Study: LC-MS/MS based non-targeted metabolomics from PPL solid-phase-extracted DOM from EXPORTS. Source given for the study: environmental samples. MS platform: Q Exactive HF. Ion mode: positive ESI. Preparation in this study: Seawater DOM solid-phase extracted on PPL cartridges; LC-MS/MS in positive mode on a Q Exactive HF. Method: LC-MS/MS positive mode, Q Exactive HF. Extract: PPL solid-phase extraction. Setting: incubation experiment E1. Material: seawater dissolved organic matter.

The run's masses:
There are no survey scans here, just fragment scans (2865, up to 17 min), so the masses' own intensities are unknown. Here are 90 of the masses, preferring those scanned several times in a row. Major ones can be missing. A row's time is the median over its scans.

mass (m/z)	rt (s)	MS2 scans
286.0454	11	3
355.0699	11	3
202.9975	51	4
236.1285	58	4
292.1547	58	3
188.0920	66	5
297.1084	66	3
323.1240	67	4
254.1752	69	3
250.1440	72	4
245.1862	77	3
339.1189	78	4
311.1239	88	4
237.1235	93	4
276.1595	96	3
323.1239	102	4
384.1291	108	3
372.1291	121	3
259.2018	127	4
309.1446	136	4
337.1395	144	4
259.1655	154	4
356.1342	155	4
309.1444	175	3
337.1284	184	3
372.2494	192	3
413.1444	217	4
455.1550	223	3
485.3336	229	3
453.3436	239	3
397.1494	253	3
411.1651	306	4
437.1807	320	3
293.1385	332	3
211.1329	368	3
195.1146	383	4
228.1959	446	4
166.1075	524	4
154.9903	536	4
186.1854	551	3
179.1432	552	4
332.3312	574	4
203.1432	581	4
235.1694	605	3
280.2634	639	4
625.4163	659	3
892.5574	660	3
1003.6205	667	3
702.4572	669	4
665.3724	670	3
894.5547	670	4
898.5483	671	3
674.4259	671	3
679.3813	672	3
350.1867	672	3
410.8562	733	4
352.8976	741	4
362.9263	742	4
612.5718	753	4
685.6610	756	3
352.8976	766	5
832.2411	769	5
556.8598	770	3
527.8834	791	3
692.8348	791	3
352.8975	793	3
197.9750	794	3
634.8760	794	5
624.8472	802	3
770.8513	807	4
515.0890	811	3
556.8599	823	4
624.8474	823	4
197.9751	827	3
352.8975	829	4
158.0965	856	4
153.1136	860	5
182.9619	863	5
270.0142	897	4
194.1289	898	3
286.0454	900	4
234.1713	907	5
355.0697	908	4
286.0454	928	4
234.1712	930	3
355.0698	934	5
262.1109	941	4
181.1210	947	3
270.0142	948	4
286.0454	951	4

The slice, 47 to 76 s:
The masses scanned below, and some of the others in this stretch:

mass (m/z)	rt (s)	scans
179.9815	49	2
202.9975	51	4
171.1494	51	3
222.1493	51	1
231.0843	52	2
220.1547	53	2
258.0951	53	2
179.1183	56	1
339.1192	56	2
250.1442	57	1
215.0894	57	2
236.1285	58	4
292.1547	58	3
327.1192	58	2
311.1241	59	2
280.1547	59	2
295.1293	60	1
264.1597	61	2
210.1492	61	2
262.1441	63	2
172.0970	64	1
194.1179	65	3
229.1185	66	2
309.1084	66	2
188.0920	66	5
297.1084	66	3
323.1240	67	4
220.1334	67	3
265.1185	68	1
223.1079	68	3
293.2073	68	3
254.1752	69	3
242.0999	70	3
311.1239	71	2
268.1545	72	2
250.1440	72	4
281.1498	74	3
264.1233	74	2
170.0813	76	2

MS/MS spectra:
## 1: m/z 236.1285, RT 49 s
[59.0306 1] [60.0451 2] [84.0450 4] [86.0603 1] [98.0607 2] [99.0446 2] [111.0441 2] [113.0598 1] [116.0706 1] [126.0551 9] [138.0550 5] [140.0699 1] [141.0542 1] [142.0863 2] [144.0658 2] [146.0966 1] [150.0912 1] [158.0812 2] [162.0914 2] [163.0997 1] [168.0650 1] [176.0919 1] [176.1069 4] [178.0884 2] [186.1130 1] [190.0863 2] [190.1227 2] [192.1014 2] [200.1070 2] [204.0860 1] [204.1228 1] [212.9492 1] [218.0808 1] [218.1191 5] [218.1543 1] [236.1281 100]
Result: Composition C13H18NO3+; not identified further.
Peak assignments:
- 236.1281 = C13H18NO3+ precursor
- 218.1191 = C13H16NO2+
- 200.1070 = C13H14NO+
- 190.1227 = C12H16NO+
- 190.0863 = C11H12NO2+
- 186.1130 = C9H16NO3+
- 176.1069 = C11H14NO+
- 163.0997 = C10H13NO+•
- 162.0914 = C10H12NO+
- 158.0812 = C7H12NO3+
- 150.0912 = C9H12NO+
- 146.0966 = C10H12N+
- 144.0658 = C6H10NO3+
- 142.0863 = C7H12NO2+
- 141.0542 = C7H9O3+
- 138.0550 = C7H8NO2+
- 126.0551 = C6H8NO2+
- 116.0706 = C5H10NO2+
- 113.0598 = C6H9O2+
- 111.0441 = C6H7O2+
- 99.0446 = C5H7O2+
- 98.0607 = C5H8NO+
- 86.0603 = C4H8NO+
- 84.0450 = C4H6NO+
- 60.0451 = C2H6NO+

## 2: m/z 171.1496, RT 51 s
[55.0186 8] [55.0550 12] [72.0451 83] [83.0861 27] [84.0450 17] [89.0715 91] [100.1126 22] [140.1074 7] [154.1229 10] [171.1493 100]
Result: Likely formula C9H18N2O ([M+H]+, ion C9H19N2O+).
Chance of each structure for C9H18N2O [M+H]+:
- 3-Cyclohexyl-1,1-dimethylurea, CN(C)C(=O)NC1CCCCC1: 13%
- not listed: 87%
Peak assignments:
- 171.1493 = C9H19N2O+ precursor
- 154.1229 = C9H16NO+
- 140.1074 = C8H14NO+
- 100.1126 = C6H14N+
- 89.0715 = C3H9N2O+
- 84.0450 = C4H6NO+
- 83.0861 = C6H11+
- 72.0451 = C3H6NO+
- 55.0550 = C4H7+
- 55.0186 = C3H3O+

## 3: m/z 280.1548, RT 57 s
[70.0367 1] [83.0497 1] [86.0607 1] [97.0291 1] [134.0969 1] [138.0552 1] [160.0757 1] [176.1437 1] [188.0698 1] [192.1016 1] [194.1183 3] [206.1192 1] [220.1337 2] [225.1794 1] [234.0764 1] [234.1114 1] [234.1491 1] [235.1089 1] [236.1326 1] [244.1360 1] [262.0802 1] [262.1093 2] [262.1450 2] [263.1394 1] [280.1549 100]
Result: Composition C15H22NO4+; not identified further.
Peak assignments:
- 280.1549 = C15H22NO4+ precursor
- 262.1450 = C15H20NO3+
- 234.1491 = C14H20NO2+
- 220.1337 = C13H18NO2+
- 194.1183 = C11H16NO2+
- 192.1016 = C11H14NO2+
- 176.1437 = C12H18N+
- 160.0757 = C10H10NO+
- 138.0552 = C7H8NO2+
- 134.0969 = C9H12N+
- 97.0291 = C5H5O2+
- 86.0607 = C4H8NO+
- 83.0497 = C5H7O+

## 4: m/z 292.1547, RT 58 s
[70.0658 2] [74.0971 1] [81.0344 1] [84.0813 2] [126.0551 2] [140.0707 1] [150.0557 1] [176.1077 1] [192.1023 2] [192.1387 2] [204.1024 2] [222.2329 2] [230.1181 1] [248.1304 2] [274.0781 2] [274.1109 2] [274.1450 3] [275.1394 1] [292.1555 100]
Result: Tentative composition C16H22NO4+.
Chance of each structure for C16H21NO4 [M+H]+:
- O=C1CC2CC3C(=O)C4(O)N5CCCC13C4(C2)C(O)CC5: 10%
- not listed: 90%
Peak assignments:
- 292.1555 = C16H22NO4+ precursor
- 274.1450 = C16H20NO3+
- 230.1181 = C14H16NO2+
- 204.1024 = C12H14NO2+
- 192.1387 = C12H18NO+
- 192.1023 = C11H14NO2+
- 176.1077 = C11H14NO+
- 150.0557 = C8H8NO2+
- 140.0707 = C7H10NO2+
- 126.0551 = C6H8NO2+
- 84.0813 = C5H10N+
- 81.0344 = C5H5O+
- 74.0971 = C4H12N+
- 70.0658 = C4H8N+

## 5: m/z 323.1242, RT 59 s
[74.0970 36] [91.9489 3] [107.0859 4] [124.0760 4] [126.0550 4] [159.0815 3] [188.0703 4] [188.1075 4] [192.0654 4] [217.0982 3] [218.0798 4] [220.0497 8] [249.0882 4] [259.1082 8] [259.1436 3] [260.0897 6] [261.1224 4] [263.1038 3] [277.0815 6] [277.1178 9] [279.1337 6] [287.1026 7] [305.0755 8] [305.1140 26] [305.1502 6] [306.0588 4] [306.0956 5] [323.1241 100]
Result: Composition C15H19N2O6+; not identified further.
Peak assignments:
- 323.1241 = C15H19N2O6+ precursor
- 305.1140 = C15H17N2O5+
- 263.1038 = C13H15N2O4+
- 259.1082 = C14H15N2O3+
- 249.0882 = C12H13N2O4+
- 217.0982 = C12H13N2O2+
- 192.0654 = C10H10NO3+
- 188.1075 = C12H14NO+
- 188.0703 = C11H10NO2+
- 159.0815 = C11H11O+
- 126.0550 = C6H8NO2+
- 124.0760 = C7H10NO+
- 107.0859 = C8H11+
- 74.0970 = C4H12N+

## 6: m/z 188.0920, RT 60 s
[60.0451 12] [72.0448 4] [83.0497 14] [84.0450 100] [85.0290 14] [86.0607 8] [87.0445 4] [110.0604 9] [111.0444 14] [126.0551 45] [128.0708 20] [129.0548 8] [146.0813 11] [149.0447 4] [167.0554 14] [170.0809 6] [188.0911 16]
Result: Composition C8H14NO4+; not identified further. Likely class: Organooxygen compounds.
Peak assignments:
- 188.0911 = C8H14NO4+ precursor
- 170.0809 = C8H12NO3+
- 146.0813 = C6H12NO3+
- 129.0548 = C6H9O3+
- 128.0708 = C6H10NO2+
- 126.0551 = C6H8NO2+
- 111.0444 = C6H7O2+
- 110.0604 = C6H8NO+
- 87.0445 = C4H7O2+
- 86.0607 = C4H8NO+
- 85.0290 = C4H5O2+
- 84.0450 = C4H6NO+
- 83.0497 = C5H7O+
- 72.0448 = C3H6NO+
- 60.0451 = C2H6NO+

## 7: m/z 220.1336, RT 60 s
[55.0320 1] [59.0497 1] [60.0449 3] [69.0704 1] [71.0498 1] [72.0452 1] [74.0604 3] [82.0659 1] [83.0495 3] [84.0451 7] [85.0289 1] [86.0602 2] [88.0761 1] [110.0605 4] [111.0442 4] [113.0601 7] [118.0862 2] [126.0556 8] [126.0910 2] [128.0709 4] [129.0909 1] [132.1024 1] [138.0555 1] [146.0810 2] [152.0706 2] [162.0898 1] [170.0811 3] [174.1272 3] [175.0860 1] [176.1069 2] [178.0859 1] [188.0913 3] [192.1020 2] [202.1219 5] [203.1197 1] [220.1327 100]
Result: Composition C13H18NO2+; not identified further.
Peak assignments:
- 220.1327 = C13H18NO2+ precursor
- 192.1020 = C11H14NO2+
- 178.0859 = C10H12NO2+
- 176.1069 = C11H14NO+
- 152.0706 = C8H10NO2+
- 138.0555 = C7H8NO2+
- 132.1024 = C6H14NO2+
- 129.0909 = C7H13O2+
- 128.0709 = C6H10NO2+
- 126.0910 = C7H12NO+
- 126.0556 = C6H8NO2+
- 118.0862 = C5H12NO2+
- 113.0601 = C6H9O2+
- 111.0442 = C6H7O2+
- 110.0605 = C6H8NO+
- 88.0761 = C4H10NO+
- 86.0602 = C4H8NO+
- 85.0289 = C4H5O2+
- 84.0451 = C4H6NO+
- 83.0495 = C5H7O+
- 82.0659 = C5H8N+
- 74.0604 = C3H8NO+
- 72.0452 = C3H6NO+
- 71.0498 = C4H7O+
- 69.0704 = C5H9+
- 60.0449 = C2H6NO+
- 59.0497 = C3H7O+

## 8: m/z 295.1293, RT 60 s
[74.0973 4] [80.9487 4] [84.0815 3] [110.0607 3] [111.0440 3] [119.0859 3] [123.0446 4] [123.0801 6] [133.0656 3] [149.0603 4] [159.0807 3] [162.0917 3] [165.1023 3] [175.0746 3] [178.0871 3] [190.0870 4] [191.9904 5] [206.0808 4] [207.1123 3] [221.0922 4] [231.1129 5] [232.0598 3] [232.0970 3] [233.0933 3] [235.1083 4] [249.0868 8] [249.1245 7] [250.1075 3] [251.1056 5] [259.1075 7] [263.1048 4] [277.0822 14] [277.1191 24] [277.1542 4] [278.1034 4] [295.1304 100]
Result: Composition C14H19N2O5+; not identified further.
Peak assignments:
- 295.1304 = C14H19N2O5+ precursor
- 278.1034 = C14H16NO5+
- 277.1191 = C14H17N2O4+
- 250.1075 = C13H16NO4+
- 249.1245 = C13H17N2O3+
- 235.1083 = C12H15N2O3+
- 233.0933 = C12H13N2O3+
- 232.0970 = C13H14NO3+
- 231.1129 = C13H15N2O2+
- 221.0922 = C11H13N2O3+
- 190.0870 = C11H12NO2+
- 178.0871 = C10H12NO2+
- 165.1023 = C9H13N2O+
- 162.0917 = C10H12NO+
- 159.0807 = C11H11O+
- 149.0603 = C9H9O2+
- 133.0656 = C9H9O+
- 123.0801 = C8H11O+
- 123.0446 = C7H7O2+
- 119.0859 = C9H11+
- 111.0440 = C6H7O2+
- 110.0607 = C6H8NO+
- 84.0815 = C5H10N+
- 74.0973 = C4H12N+

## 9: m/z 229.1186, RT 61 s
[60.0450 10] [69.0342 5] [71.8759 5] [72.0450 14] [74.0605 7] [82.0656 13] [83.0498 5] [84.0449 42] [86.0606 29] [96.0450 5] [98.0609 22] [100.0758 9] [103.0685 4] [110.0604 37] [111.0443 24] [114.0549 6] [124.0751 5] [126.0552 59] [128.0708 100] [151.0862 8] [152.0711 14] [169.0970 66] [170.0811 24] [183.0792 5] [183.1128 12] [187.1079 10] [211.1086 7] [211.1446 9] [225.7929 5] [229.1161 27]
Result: Composition C10H17N2O4+; not identified further.
Peak assignments:
- 211.1086 = C10H15N2O3+
- 187.1079 = C8H15N2O3+
- 183.1128 = C9H15N2O2+
- 170.0811 = C8H12NO3+
- 169.0970 = C8H13N2O2+
- 152.0711 = C8H10NO2+
- 151.0862 = C8H11N2O+
- 128.0708 = C6H10NO2+
- 126.0552 = C6H8NO2+
- 114.0549 = C5H8NO2+
- 111.0443 = C6H7O2+
- 110.0604 = C6H8NO+
- 100.0758 = C5H10NO+
- 98.0609 = C5H8NO+
- 96.0450 = C5H6NO+
- 86.0606 = C4H8NO+
- 84.0449 = C4H6NO+
- 83.0498 = C5H7O+
- 82.0656 = C5H8N+
- 74.0605 = C3H8NO+
- 72.0450 = C3H6NO+
- 69.0342 = C4H5O+
- 60.0450 = C2H6NO+

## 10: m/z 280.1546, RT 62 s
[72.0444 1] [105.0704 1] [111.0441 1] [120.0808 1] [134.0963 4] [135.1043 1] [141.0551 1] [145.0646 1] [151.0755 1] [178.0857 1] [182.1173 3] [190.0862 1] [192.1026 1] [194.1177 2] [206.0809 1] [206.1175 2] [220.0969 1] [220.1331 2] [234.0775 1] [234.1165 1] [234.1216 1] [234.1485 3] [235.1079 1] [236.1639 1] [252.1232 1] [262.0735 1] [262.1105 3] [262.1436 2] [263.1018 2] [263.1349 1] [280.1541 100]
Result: Composition C15H22NO4+; not identified further.
Peak assignments:
- 280.1541 = C15H22NO4+ precursor
- 262.1436 = C15H20NO3+
- 252.1232 = C13H18NO4+
- 220.1331 = C13H18NO2+
- 220.0969 = C12H14NO3+
- 206.1175 = C12H16NO2+
- 206.0809 = C11H12NO3+
- 194.1177 = C11H16NO2+
- 192.1026 = C11H14NO2+
- 190.0862 = C11H12NO2+
- 182.1173 = C10H16NO2+
- 151.0755 = C9H11O2+
- 145.0646 = C10H9O+
- 141.0551 = C7H9O3+
- 135.1043 = C9H13N+•
- 134.0963 = C9H12N+
- 120.0808 = C8H10N+
- 111.0441 = C6H7O2+
- 105.0704 = C8H9+
- 72.0444 = C3H6NO+

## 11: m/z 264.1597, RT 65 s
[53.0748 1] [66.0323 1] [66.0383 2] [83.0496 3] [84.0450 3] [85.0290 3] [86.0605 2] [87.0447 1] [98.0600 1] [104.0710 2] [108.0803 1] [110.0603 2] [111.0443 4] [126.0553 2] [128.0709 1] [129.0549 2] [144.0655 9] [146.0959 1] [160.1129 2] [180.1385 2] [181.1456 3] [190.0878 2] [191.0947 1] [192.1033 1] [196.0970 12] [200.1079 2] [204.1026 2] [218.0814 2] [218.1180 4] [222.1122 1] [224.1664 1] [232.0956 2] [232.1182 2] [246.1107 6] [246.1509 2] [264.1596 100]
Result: Composition C15H22NO3+; not identified further.
Peak assignments:
- 264.1596 = C15H22NO3+ precursor
- 222.1122 = C12H16NO3+
- 218.1180 = C13H16NO2+
- 204.1026 = C12H14NO2+
- 200.1079 = C13H14NO+
- 196.0970 = C10H14NO3+
- 192.1033 = C11H14NO2+
- 191.0947 = C11H13NO2+•
- 190.0878 = C11H12NO2+
- 180.1385 = C11H18NO+
- 160.1129 = C11H14N+
- 146.0959 = C10H12N+
- 144.0655 = C6H10NO3+
- 129.0549 = C6H9O3+
- 128.0709 = C6H10NO2+
- 126.0553 = C6H8NO2+
- 111.0443 = C6H7O2+
- 110.0603 = C6H8NO+
- 108.0803 = C7H10N+
- 104.0710 = C4H10NO2+
- 98.0600 = C5H8NO+
- 87.0447 = C4H7O2+
- 86.0605 = C4H8NO+
- 85.0290 = C4H5O2+
- 84.0450 = C4H6NO+
- 83.0496 = C5H7O+

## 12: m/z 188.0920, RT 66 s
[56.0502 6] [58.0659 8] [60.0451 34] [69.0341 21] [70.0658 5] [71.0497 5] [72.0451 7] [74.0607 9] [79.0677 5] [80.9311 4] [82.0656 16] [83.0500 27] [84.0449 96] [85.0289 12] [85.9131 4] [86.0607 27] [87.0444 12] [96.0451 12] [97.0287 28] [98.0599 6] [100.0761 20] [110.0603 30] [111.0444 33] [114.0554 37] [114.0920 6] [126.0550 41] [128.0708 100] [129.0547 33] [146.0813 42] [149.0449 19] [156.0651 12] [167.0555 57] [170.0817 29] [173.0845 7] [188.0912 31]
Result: Composition C8H14NO4+; not identified further. Likely class: Organooxygen compounds.
Peak assignments:
- 188.0912 = C8H14NO4+ precursor
- 170.0817 = C8H12NO3+
- 156.0651 = C7H10NO3+
- 146.0813 = C6H12NO3+
- 129.0547 = C6H9O3+
- 128.0708 = C6H10NO2+
- 126.0550 = C6H8NO2+
- 114.0920 = C6H12NO+
- 114.0554 = C5H8NO2+
- 111.0444 = C6H7O2+
- 110.0603 = C6H8NO+
- 100.0761 = C5H10NO+
- 98.0599 = C5H8NO+
- 97.0287 = C5H5O2+
- 96.0451 = C5H6NO+
- 87.0444 = C4H7O2+
- 86.0607 = C4H8NO+
- 85.0289 = C4H5O2+
- 84.0449 = C4H6NO+
- 83.0500 = C5H7O+
- 82.0656 = C5H8N+
- 74.0607 = C3H8NO+
- 72.0451 = C3H6NO+
- 71.0497 = C4H7O+
- 70.0658 = C4H8N+
- 69.0341 = C4H5O+
- 60.0451 = C2H6NO+
- 58.0659 = C3H8N+
- 56.0502 = C3H6N+

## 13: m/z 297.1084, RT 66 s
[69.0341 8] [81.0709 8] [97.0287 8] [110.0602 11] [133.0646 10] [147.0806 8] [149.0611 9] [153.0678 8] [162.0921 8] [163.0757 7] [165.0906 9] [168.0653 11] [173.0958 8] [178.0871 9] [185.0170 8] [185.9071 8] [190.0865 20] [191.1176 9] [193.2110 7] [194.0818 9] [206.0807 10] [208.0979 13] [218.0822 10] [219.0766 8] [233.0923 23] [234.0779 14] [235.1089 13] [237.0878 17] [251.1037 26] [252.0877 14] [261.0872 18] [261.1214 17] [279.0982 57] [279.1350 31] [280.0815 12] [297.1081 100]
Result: Composition C13H17N2O6+; not identified further.
Peak assignments:
- 297.1081 = C13H17N2O6+ precursor
- 280.0815 = C13H14NO6+
- 279.0982 = C13H15N2O5+
- 261.0872 = C13H13N2O4+
- 252.0877 = C12H14NO5+
- 251.1037 = C12H15N2O4+
- 237.0878 = C11H13N2O4+
- 235.1089 = C12H15N2O3+
- 233.0923 = C12H13N2O3+
- 219.0766 = C11H11N2O3+
- 218.0822 = C12H12NO3+
- 208.0979 = C11H14NO3+
- 194.0818 = C10H12NO3+
- 191.1176 = C11H15N2O+
- 190.0865 = C11H12NO2+
- 178.0871 = C10H12NO2+
- 173.0958 = C12H13O+
- 168.0653 = C8H10NO3+
- 165.0906 = C10H13O2+
- 163.0757 = C10H11O2+
- 162.0921 = C10H12NO+
- 149.0611 = C9H9O2+
- 147.0806 = C10H11O+
- 133.0646 = C9H9O+
- 110.0602 = C6H8NO+
- 97.0287 = C5H5O2+
- 81.0709 = C6H9+
- 69.0341 = C4H5O+

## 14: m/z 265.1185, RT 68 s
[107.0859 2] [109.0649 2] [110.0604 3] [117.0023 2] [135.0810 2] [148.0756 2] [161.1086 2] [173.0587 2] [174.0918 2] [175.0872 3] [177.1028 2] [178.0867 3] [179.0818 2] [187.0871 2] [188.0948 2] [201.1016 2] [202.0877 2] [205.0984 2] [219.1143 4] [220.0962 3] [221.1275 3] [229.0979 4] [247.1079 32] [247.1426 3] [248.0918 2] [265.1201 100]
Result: Composition C13H17N2O4+; not identified further.
Peak assignments:
- 265.1201 = C13H17N2O4+ precursor
- 248.0918 = C13H14NO4+
- 247.1079 = C13H15N2O3+
- 229.0979 = C13H13N2O2+
- 219.1143 = C12H15N2O2+
- 205.0984 = C11H13N2O2+
- 202.0877 = C12H12NO2+
- 187.0871 = C11H11N2O+
- 179.0818 = C9H11N2O2+
- 178.0867 = C10H12NO2+
- 177.1028 = C10H13N2O+
- 175.0872 = C10H11N2O+
- 174.0918 = C11H12NO+
- 161.1086 = C10H13N2+
- 148.0756 = C9H10NO+
- 135.0810 = C9H11O+
- 110.0604 = C6H8NO+
- 109.0649 = C7H9O+
- 107.0859 = C8H11+

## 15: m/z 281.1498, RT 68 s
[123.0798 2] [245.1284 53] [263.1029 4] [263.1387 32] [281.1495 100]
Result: Composition C14H21N2O4+; not identified further.
Chance of each structure for C14H20N2O4 [M+H]+:
- NCCCC(NC(Cc1ccccc1)C(=O)O)C(=O)O: 16%
- 2,5-bis(propylamino)terephthalic acid, CCCNc1cc(C(=O)O)c(NCCC)cc1C(=O)O: 9%
- not listed: 75%
Peak assignments:
- 281.1495 = C14H21N2O4+ precursor
- 245.1284 = C14H17N2O2+

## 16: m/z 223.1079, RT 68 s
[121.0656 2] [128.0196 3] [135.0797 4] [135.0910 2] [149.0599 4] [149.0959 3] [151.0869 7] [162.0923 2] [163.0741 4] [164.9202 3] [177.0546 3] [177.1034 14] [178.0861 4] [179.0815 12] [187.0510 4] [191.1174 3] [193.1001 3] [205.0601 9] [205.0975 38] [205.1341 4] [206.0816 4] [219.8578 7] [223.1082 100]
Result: Composition C11H15N2O3+; not identified further.
Peak assignments:
- 223.1082 = C11H15N2O3+ precursor
- 206.0816 = C11H12NO3+
- 205.0975 = C11H13N2O2+
- 179.0815 = C9H11N2O2+
- 178.0861 = C10H12NO2+
- 177.1034 = C10H13N2O+
- 177.0546 = C10H9O3+
- 162.0923 = C10H12NO+
- 151.0869 = C8H11N2O+
- 149.0959 = C10H13O+
- 149.0599 = C9H9O2+
- 121.0656 = C8H9O+

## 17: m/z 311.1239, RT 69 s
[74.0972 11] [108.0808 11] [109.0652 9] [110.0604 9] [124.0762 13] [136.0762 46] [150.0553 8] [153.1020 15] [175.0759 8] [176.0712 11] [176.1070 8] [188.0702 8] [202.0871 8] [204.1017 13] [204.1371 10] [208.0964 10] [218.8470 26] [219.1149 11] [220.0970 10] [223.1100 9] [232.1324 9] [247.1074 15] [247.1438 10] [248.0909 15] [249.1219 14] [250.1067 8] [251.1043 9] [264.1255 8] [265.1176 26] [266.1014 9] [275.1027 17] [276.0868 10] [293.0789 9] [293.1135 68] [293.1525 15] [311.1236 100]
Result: Composition C14H19N2O6+; not identified further.
Peak assignments:
- 311.1236 = C14H19N2O6+ precursor
- 293.1135 = C14H17N2O5+
- 276.0868 = C14H14NO5+
- 275.1027 = C14H15N2O4+
- 251.1043 = C12H15N2O4+
- 220.0970 = C12H14NO3+
- 204.1017 = C12H14NO2+
- 202.0871 = C12H12NO2+
- 176.1070 = C11H14NO+
- 176.0712 = C10H10NO2+
- 175.0759 = C11H11O2+
- 153.1020 = C8H13N2O+
- 150.0553 = C8H8NO2+
- 136.0762 = C8H10NO+
- 124.0762 = C7H10NO+
- 110.0604 = C6H8NO+
- 109.0652 = C7H9O+
- 108.0808 = C7H10N+
- 74.0972 = C4H12N+

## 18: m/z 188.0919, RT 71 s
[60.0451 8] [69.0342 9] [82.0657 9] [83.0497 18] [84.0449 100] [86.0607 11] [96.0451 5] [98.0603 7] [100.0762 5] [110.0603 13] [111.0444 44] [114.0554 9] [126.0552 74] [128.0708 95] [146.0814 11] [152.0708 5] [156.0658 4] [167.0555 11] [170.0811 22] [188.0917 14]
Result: Composition C8H14NO4+; not identified further. Likely class: Organooxygen compounds. Possibly formed in the source.
Peak assignments:
- 188.0917 = C8H14NO4+ precursor
- 170.0811 = C8H12NO3+
- 156.0658 = C7H10NO3+
- 152.0708 = C8H10NO2+
- 146.0814 = C6H12NO3+
- 128.0708 = C6H10NO2+
- 126.0552 = C6H8NO2+
- 114.0554 = C5H8NO2+
- 111.0444 = C6H7O2+
- 110.0603 = C6H8NO+
- 100.0762 = C5H10NO+
- 98.0603 = C5H8NO+
- 96.0451 = C5H6NO+
- 86.0607 = C4H8NO+
- 84.0449 = C4H6NO+
- 83.0497 = C5H7O+
- 82.0657 = C5H8N+
- 69.0342 = C4H5O+
- 60.0451 = C2H6NO+

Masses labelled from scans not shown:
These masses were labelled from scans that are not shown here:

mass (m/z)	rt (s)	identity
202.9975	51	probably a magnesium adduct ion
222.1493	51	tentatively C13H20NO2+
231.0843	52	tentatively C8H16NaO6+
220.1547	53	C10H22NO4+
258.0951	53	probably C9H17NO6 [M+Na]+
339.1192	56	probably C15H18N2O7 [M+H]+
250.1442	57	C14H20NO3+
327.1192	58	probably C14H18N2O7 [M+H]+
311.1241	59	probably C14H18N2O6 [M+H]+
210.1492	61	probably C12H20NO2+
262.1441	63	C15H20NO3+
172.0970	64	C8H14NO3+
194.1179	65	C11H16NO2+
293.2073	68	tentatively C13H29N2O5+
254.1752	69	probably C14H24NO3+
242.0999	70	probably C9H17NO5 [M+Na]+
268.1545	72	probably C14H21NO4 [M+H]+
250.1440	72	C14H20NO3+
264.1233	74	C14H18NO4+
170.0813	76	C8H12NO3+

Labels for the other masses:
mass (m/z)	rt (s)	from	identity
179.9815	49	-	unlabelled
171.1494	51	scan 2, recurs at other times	probably C9H18N2O [M+H]+ (perhaps background, or a peak's tail)
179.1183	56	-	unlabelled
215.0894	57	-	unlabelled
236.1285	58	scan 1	C13H18NO3+
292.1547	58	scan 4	tentatively C16H22NO4+
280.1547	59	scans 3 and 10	C15H22NO4+
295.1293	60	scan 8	C14H19N2O5+
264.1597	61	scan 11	C15H22NO3+
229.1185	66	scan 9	C10H17N2O4+
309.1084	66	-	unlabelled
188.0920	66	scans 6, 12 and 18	C8H14NO4+
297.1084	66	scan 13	C13H17N2O6+
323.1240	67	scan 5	C15H19N2O6+
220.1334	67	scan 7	C13H18NO2+
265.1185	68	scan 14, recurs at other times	C13H17N2O4+ (perhaps background, or a peak's tail)
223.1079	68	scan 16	C11H15N2O3+
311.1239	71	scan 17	C14H19N2O6+
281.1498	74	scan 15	C14H21N2O4+